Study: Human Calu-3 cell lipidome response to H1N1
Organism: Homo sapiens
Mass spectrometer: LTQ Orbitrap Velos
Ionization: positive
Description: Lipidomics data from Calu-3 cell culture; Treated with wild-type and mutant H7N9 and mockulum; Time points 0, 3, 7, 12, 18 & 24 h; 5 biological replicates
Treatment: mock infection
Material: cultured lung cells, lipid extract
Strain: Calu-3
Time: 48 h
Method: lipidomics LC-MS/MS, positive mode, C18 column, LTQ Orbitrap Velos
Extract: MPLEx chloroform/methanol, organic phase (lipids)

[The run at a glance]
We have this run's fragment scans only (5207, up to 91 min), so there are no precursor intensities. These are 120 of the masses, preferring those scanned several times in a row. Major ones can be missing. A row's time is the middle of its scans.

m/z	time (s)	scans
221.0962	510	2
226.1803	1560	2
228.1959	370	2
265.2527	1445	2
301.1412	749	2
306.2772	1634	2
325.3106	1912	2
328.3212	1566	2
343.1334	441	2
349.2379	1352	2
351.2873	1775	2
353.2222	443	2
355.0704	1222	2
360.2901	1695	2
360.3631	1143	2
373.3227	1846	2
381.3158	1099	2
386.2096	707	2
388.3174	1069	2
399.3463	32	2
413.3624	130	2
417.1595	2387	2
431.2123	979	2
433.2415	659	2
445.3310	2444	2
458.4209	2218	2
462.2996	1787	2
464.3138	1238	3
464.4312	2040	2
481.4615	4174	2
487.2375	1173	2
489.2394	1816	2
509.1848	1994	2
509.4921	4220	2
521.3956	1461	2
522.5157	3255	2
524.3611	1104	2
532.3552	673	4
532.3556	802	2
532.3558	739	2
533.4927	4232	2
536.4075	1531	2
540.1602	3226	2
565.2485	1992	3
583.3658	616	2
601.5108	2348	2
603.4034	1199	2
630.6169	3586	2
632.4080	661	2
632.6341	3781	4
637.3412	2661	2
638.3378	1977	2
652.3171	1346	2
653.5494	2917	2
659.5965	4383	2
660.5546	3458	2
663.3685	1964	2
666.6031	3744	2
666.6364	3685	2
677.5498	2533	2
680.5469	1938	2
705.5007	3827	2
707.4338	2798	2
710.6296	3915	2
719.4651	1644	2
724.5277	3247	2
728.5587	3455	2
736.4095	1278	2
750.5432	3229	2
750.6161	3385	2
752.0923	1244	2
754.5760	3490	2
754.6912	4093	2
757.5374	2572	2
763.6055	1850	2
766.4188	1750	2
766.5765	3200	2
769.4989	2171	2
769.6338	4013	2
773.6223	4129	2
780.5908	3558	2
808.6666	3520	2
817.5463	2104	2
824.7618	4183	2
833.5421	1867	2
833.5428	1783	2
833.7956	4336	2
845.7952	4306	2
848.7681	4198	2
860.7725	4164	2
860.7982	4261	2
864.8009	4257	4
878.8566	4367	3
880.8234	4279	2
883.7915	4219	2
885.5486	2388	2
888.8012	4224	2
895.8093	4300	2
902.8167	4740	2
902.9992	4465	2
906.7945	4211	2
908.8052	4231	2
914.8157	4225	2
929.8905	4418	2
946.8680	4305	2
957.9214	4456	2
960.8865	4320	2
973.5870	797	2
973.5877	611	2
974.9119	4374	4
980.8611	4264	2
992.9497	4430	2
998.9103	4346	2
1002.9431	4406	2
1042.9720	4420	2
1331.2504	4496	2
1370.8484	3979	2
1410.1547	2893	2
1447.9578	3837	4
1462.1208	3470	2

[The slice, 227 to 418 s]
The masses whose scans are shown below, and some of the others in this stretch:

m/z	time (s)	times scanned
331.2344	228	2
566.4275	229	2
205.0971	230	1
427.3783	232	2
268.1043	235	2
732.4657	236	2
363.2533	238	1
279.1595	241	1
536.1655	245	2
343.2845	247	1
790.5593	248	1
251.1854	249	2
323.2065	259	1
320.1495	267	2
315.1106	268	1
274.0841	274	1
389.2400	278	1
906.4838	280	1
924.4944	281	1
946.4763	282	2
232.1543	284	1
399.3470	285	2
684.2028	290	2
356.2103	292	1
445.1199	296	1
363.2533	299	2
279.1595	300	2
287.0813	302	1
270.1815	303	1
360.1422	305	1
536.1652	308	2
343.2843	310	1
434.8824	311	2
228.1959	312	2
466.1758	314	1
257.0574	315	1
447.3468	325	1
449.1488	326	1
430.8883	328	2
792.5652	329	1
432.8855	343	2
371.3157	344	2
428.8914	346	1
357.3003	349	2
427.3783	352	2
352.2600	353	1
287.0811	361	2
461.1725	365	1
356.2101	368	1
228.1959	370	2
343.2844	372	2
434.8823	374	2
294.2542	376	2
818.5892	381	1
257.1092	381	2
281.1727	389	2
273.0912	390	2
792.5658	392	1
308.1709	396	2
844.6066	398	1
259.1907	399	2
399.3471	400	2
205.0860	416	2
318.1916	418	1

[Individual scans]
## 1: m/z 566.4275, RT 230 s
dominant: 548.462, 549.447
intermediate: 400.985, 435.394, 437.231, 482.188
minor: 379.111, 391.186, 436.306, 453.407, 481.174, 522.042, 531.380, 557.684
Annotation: Ion formula probably C30H56N5O5+. A better scan would help confirm this. Much of the strong signal is not assigned to this ion.

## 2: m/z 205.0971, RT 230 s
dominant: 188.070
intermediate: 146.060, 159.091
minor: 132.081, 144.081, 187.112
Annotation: [M+H]+, C11H12N2O2, NC(Cc1c[nH]c2ccccc12)C(=O)O, Tryptophan [level 2] The spectrum does not separate it from O=C(O)CNCc1c[nH]c2ccccc12. Compound class: Organoheterocyclic compounds > Indoles and derivatives.
Peaks:
132.081 C9H10N+ (C2H3NO2 lost)
144.081 C10H10N+ (CH3NO2 lost)
146.060 C9H8NO+ (C2H5NO lost)
159.091 C10H11N2+ (CH2O2 lost)
188.070 C11H10NO2+ (NH3 lost)

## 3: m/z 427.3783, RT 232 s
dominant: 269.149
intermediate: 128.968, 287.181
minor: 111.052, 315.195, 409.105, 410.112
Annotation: Composition C26H51O4+; not identified further. A better scan would help confirm this. Much of the strong signal is not assigned to this ion.

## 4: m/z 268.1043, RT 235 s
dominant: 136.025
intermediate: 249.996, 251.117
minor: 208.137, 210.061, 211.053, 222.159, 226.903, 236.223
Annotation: [M+H]+ of C10H13N5O4, probably Adenosine, Nc1ncnc2c1ncn2C1OC(CO)C(O)C1O. A better scan would help confirm this.
Possible structures for C10H13N5O4 [M+H]+ (probability):
Adenosine, Nc1ncnc2c1ncn2C1OC(CO)C(O)C1O 0.72
none of these 0.28

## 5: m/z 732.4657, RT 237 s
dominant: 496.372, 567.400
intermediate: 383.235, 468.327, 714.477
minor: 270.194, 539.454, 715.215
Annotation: Likely formula C37H61N7O8 ([M+H]+, ion C37H62N7O8+). A better scan would help confirm this.
Peaks:
468.327 C21H46N3O8+

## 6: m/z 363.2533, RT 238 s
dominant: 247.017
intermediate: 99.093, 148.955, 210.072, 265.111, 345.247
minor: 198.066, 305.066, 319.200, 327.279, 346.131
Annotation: Ion formula probably C22H35O4+. A better scan would help confirm this. Much of the strong signal is not assigned to this ion.

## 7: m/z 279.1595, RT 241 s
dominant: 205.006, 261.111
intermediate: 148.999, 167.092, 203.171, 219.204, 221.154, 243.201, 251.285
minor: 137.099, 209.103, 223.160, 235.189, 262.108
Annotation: Ion formula probably C16H23O4+. A better scan would help confirm this. Much of the strong signal is not assigned to this ion.

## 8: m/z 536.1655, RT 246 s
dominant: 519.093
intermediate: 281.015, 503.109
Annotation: Reads as siloxane background ion. A better scan would help confirm this.

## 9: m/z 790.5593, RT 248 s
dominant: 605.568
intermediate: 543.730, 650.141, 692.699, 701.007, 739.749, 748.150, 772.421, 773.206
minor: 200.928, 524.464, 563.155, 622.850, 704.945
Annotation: Ion formula probably C42H81NO10P+. Class: Glycerophospholipids.

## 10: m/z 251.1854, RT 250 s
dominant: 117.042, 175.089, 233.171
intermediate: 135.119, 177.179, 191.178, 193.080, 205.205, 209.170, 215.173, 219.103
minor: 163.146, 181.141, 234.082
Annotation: Composition C12H27O5+; not identified further. A better scan would help confirm this. Much of the strong signal is not assigned to this ion.

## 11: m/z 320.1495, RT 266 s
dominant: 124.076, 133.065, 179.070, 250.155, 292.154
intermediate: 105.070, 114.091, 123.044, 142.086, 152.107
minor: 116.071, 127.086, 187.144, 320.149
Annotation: Composition C17H22NO5+; not identified further.
Peaks:
105.070 C8H9+
114.091 C6H12NO+
123.044 C7H7O2+
124.076 C7H10NO+
133.065 C9H9O+
142.086 C7H12NO2+
152.107 C9H14NO+
179.070 C10H11O3+
292.154 C16H22NO4+ (CO lost)
320.149 C17H22NO5+ (precursor)

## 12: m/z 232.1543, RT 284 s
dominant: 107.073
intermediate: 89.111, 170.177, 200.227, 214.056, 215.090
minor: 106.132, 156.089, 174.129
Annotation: Composition C11H22NO4+; not identified further.
Peaks:
107.073 C7H9N+•

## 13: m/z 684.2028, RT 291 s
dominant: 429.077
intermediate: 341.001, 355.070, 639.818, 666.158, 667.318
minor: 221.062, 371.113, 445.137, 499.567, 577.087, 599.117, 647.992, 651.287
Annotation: Reads as siloxane background ion. A better scan would help confirm this.

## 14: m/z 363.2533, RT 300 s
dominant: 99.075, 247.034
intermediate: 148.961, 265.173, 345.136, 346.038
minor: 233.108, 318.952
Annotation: Ion formula probably C22H35O4+. A better scan would help confirm this. Much of the strong signal is not assigned to this ion.

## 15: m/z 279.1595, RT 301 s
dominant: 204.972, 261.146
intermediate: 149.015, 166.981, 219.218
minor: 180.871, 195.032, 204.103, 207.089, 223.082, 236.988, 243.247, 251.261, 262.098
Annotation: Composition C16H23O4+; not identified further. A better scan would help confirm this. Much of the strong signal is not assigned to this ion.

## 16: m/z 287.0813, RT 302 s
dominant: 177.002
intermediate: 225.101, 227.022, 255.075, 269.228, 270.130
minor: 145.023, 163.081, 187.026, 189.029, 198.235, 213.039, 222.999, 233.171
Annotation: Ion formula probably C9H21O6P2+. A better scan would help confirm this. Much of the strong signal is not assigned to this ion.

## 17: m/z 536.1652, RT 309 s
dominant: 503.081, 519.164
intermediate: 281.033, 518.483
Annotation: Reads as siloxane background ion. A better scan would help confirm this.

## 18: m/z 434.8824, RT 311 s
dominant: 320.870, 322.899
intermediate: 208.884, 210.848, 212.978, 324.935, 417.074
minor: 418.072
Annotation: Reads as inorganic or metal-containing ion. A better scan would help confirm this.

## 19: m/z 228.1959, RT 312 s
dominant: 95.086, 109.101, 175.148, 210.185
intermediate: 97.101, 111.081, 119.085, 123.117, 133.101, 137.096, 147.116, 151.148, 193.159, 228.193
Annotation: Composition C13H26NO2+; not identified further. Class: Fatty Acyls.
Peaks:
95.086 C7H11+
97.101 C7H13+
109.101 C8H13+
111.081 C7H11O+
119.085 C9H11+
123.117 C9H15+
133.101 C10H13+
147.116 C11H15+
151.148 C11H19+ (C2H7NO2 lost)
175.148 C13H19+ (2 H2O + NH3 lost)
193.159 C13H21O+ (H2O + NH3 lost)
210.185 C13H24NO+ (H2O lost)
228.193 C13H26NO2+ (precursor)

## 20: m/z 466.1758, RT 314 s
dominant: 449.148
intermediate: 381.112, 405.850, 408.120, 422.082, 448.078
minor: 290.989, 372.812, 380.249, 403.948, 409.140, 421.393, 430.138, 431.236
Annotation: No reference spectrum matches. Tentative formulas, best first: C28H24N3O4+ 0.64. Under C28H24N3O4+: assigned ions: 449.148 C28H21N2O4+, 381.112 C25H17O4+. Losses from the precursor: NH3 to 449.148.

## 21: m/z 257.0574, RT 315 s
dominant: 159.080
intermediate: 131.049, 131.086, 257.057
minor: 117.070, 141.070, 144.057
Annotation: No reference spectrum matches. Tentative formulas, best first: C11H14O5P+ 0.84; C13H14KO3+ 0.09. If right, neutral C11H13O5P, [M+H]+. Under C11H14O5P+: assigned ions: 159.080 C11H11O+, 131.086 C10H11+, 131.049 C9H7O+. Losses from the precursor: H3PO4 to 159.080.

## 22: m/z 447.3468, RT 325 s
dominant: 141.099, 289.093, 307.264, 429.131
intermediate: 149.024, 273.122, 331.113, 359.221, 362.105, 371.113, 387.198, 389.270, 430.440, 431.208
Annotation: Ion formula probably C28H47O4+. Much of the strong signal is not assigned to this ion.

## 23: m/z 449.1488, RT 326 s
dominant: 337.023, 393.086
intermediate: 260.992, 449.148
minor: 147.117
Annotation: Ion formula probably C19H31O8P2+. A better scan would help confirm this.
Possible structures for C19H30O8P2 [M+H]+ (probability):
CC(C)(C)c1ccc(OP2(=O)OCC3(COP(=O)(O)OC3)CO2)c(C(C)(C)C)c1 0.32
none of these 0.68
Peaks:
260.992 C5H11O8P2+
337.023 C11H15O8P2+
393.086 C15H23O8P2+ (C4H8 lost)
449.148 C19H31O8P2+ (precursor)

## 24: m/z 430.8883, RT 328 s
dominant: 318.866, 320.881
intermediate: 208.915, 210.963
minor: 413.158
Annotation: Reads as inorganic or metal-containing ion. A better scan would help confirm this.

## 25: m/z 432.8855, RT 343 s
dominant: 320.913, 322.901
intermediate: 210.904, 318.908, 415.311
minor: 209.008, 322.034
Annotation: Reads as inorganic or metal-containing ion.

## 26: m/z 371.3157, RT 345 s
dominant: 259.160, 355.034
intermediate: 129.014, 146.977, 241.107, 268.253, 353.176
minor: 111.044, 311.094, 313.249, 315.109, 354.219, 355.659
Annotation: Composition C22H43O4+; not identified further. A better scan would help confirm this. Much of the strong signal is not assigned to this ion.

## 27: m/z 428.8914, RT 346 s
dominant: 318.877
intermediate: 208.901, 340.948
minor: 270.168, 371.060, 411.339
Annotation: [M+H]+ of C9H15Cl6O4P, probably Tris(1,3-dichloro-2-propyl) phosphate, O=P(OC(CCl)CCl)(OC(CCl)CCl)OC(CCl)CCl. Class: Organic phosphoric acids and derivatives. A better scan would help confirm this.
Possible structures for C9H15Cl6O4P [M+H]+ (probability):
Tris(1,3-dichloro-2-propyl) phosphate, O=P(OC(CCl)CCl)(OC(CCl)CCl)OC(CCl)CCl 0.75
none of these 0.25

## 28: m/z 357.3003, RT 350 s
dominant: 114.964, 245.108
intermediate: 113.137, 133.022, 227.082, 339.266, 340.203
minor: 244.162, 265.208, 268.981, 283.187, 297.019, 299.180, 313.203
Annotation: Composition C21H41O4+; not identified further. A better scan would help confirm this. Much of the strong signal is not assigned to this ion.

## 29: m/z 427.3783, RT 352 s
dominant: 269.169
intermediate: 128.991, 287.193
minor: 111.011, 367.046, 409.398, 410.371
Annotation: Composition C26H51O4+; not identified further. A better scan would help confirm this. Much of the strong signal is not assigned to this ion.

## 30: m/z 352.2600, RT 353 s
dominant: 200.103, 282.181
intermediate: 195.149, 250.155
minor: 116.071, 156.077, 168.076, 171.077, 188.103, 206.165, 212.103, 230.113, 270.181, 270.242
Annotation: Ion formula probably C19H34N3O3+.
Peaks:
195.149 C11H19N2O+
200.103 C8H14N3O3+
250.155 C13H20N3O2+
270.181 C13H24N3O3+ (C6H10 lost)
282.181 C14H24N3O3+ (C5H10 lost)

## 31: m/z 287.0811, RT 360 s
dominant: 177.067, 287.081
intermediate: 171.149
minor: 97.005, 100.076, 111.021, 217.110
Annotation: Ion formula probably C9H21O6P2+.
Possible structures for C9H20O6P2 [M+H]+ (probability):
CCC1(COP(C)(=O)OC)COP(C)(=O)OC1 0.28
none of these 0.72
Peaks:
177.067 C7H14O3P+
287.081 C9H21O6P2+ (precursor)

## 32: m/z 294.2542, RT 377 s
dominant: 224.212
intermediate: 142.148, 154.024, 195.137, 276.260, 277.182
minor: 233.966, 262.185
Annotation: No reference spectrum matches. Tentative formulas, best first: C17H32N3O+ 0.14.

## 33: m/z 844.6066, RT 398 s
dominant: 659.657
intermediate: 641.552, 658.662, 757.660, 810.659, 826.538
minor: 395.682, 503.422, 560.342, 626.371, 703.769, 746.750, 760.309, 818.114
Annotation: A weak lead: PS 40:2, C46H86NO10P, [M+H]+. A better scan would help confirm this.
Peaks:
503.422 C29H60O4P+
641.552 C42H73O4+

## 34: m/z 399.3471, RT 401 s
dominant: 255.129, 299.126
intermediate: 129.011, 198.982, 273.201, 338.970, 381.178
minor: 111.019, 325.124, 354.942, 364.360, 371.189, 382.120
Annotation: Composition C24H47O4+; not identified further. A better scan would help confirm this. Much of the strong signal is not assigned to this ion.

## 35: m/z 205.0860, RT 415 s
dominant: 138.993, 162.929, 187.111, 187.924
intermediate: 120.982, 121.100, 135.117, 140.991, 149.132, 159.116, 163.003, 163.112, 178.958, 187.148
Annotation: Ion formula probably C12H13O3+. This spectrum alone may not be enough to confirm it.

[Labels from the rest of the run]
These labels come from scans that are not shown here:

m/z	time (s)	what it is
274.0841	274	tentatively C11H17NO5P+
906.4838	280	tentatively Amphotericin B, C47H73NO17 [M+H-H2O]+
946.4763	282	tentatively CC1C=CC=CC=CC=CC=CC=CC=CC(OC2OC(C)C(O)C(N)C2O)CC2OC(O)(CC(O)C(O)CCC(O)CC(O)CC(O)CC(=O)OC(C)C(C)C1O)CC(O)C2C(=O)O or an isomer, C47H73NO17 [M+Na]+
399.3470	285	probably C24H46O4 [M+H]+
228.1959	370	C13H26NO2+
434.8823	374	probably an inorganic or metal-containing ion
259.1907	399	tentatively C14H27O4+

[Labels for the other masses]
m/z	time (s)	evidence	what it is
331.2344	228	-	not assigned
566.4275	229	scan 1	tentatively C30H56N5O5+ (the spectrum may be mixed)
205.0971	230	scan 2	putatively Tryptophan or an isomer, C11H12N2O2 [M+H]+
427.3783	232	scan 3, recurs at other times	probably C26H51O4+ (the spectrum may be mixed) (perhaps background, or a peak's tail)
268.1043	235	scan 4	likely Adenosine, C10H13N5O4 [M+H]+
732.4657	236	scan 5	probably C37H61N7O8 [M+H]+
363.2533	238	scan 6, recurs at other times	tentatively C22H35O4+ (the spectrum may be mixed) (perhaps background, or a peak's tail)
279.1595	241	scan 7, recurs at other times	tentatively C16H23O4+ (the spectrum may be mixed) (perhaps background, or a peak's tail)
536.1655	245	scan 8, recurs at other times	probably a siloxane background ion (perhaps background, or a peak's tail)
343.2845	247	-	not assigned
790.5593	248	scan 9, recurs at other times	tentatively C42H81NO10P+ (perhaps background, or a peak's tail)
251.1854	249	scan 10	probably C12H27O5+ (the spectrum may be mixed)
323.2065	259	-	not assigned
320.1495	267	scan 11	C17H22NO5+
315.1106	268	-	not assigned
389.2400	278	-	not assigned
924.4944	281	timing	probably [M+H]+ of the molecule that gives 946.4763 (C47H73NO17)
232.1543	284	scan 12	C11H22NO4+
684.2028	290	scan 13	probably a siloxane background ion
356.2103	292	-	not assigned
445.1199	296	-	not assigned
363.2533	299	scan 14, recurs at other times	tentatively C22H35O4+ (the spectrum may be mixed) (perhaps background, or a peak's tail)
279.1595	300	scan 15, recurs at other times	probably C16H23O4+ (the spectrum may be mixed) (perhaps background, or a peak's tail)
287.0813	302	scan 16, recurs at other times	tentatively C9H21O6P2+ (the spectrum may be mixed) (perhaps background, or a peak's tail)
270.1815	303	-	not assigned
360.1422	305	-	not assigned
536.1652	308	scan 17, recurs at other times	probably a siloxane background ion (perhaps background, or a peak's tail)
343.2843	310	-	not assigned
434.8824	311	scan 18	probably an inorganic or metal-containing ion
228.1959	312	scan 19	C13H26NO2+
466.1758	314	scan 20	not assigned
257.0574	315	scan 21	not assigned
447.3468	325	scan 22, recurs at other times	tentatively C28H47O4+ (the spectrum may be mixed) (perhaps background, or a peak's tail)
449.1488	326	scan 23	tentatively C19H31O8P2+
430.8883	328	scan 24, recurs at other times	probably an inorganic or metal-containing ion (perhaps background, or a peak's tail)
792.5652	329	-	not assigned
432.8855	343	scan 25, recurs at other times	probably an inorganic or metal-containing ion (perhaps background, or a peak's tail)
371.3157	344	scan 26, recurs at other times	probably C22H43O4+ (the spectrum may be mixed) (perhaps background, or a peak's tail)
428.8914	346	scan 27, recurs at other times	likely Tris(1,3-dichloro-2-propyl) phosphate, C9H15Cl6O4P [M+H]+, usually a lab contaminant (perhaps background, or a peak's tail)
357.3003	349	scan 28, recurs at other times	probably C21H41O4+ (the spectrum may be mixed) (perhaps background, or a peak's tail)
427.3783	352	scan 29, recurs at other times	probably C26H51O4+ (the spectrum may be mixed) (perhaps background, or a peak's tail)
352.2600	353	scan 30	tentatively C19H34N3O3+
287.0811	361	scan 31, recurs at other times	tentatively C9H21O6P2+ (perhaps background, or a peak's tail)
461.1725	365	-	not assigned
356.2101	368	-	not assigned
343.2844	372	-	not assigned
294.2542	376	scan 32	not assigned
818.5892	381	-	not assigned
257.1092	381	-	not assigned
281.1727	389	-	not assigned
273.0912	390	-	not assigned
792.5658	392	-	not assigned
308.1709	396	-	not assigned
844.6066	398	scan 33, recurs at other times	tentatively PS 40:2, C46H86NO10P [M+H]+ (perhaps background, or a peak's tail)
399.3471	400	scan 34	probably C24H47O4+ (the spectrum may be mixed)
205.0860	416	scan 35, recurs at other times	tentatively C12H13O3+ (perhaps background, or a peak's tail)
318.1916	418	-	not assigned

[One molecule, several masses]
- At 282 s, 2 masses probably come from one molecule, tentatively CC1C=CC=CC=CC=CC=CC=CC=CC(OC2OC(C)C(O)C(N)C2O)CC2OC(O)(CC(O)C(O)CCC(O)CC(O)CC(O)CC(=O)OC(C)C(C)C1O)CC(O)C2C(=O)O or an isomer (C47H73NO17): 946.4763 [M+Na]+ and 924.4944 [M+H]+.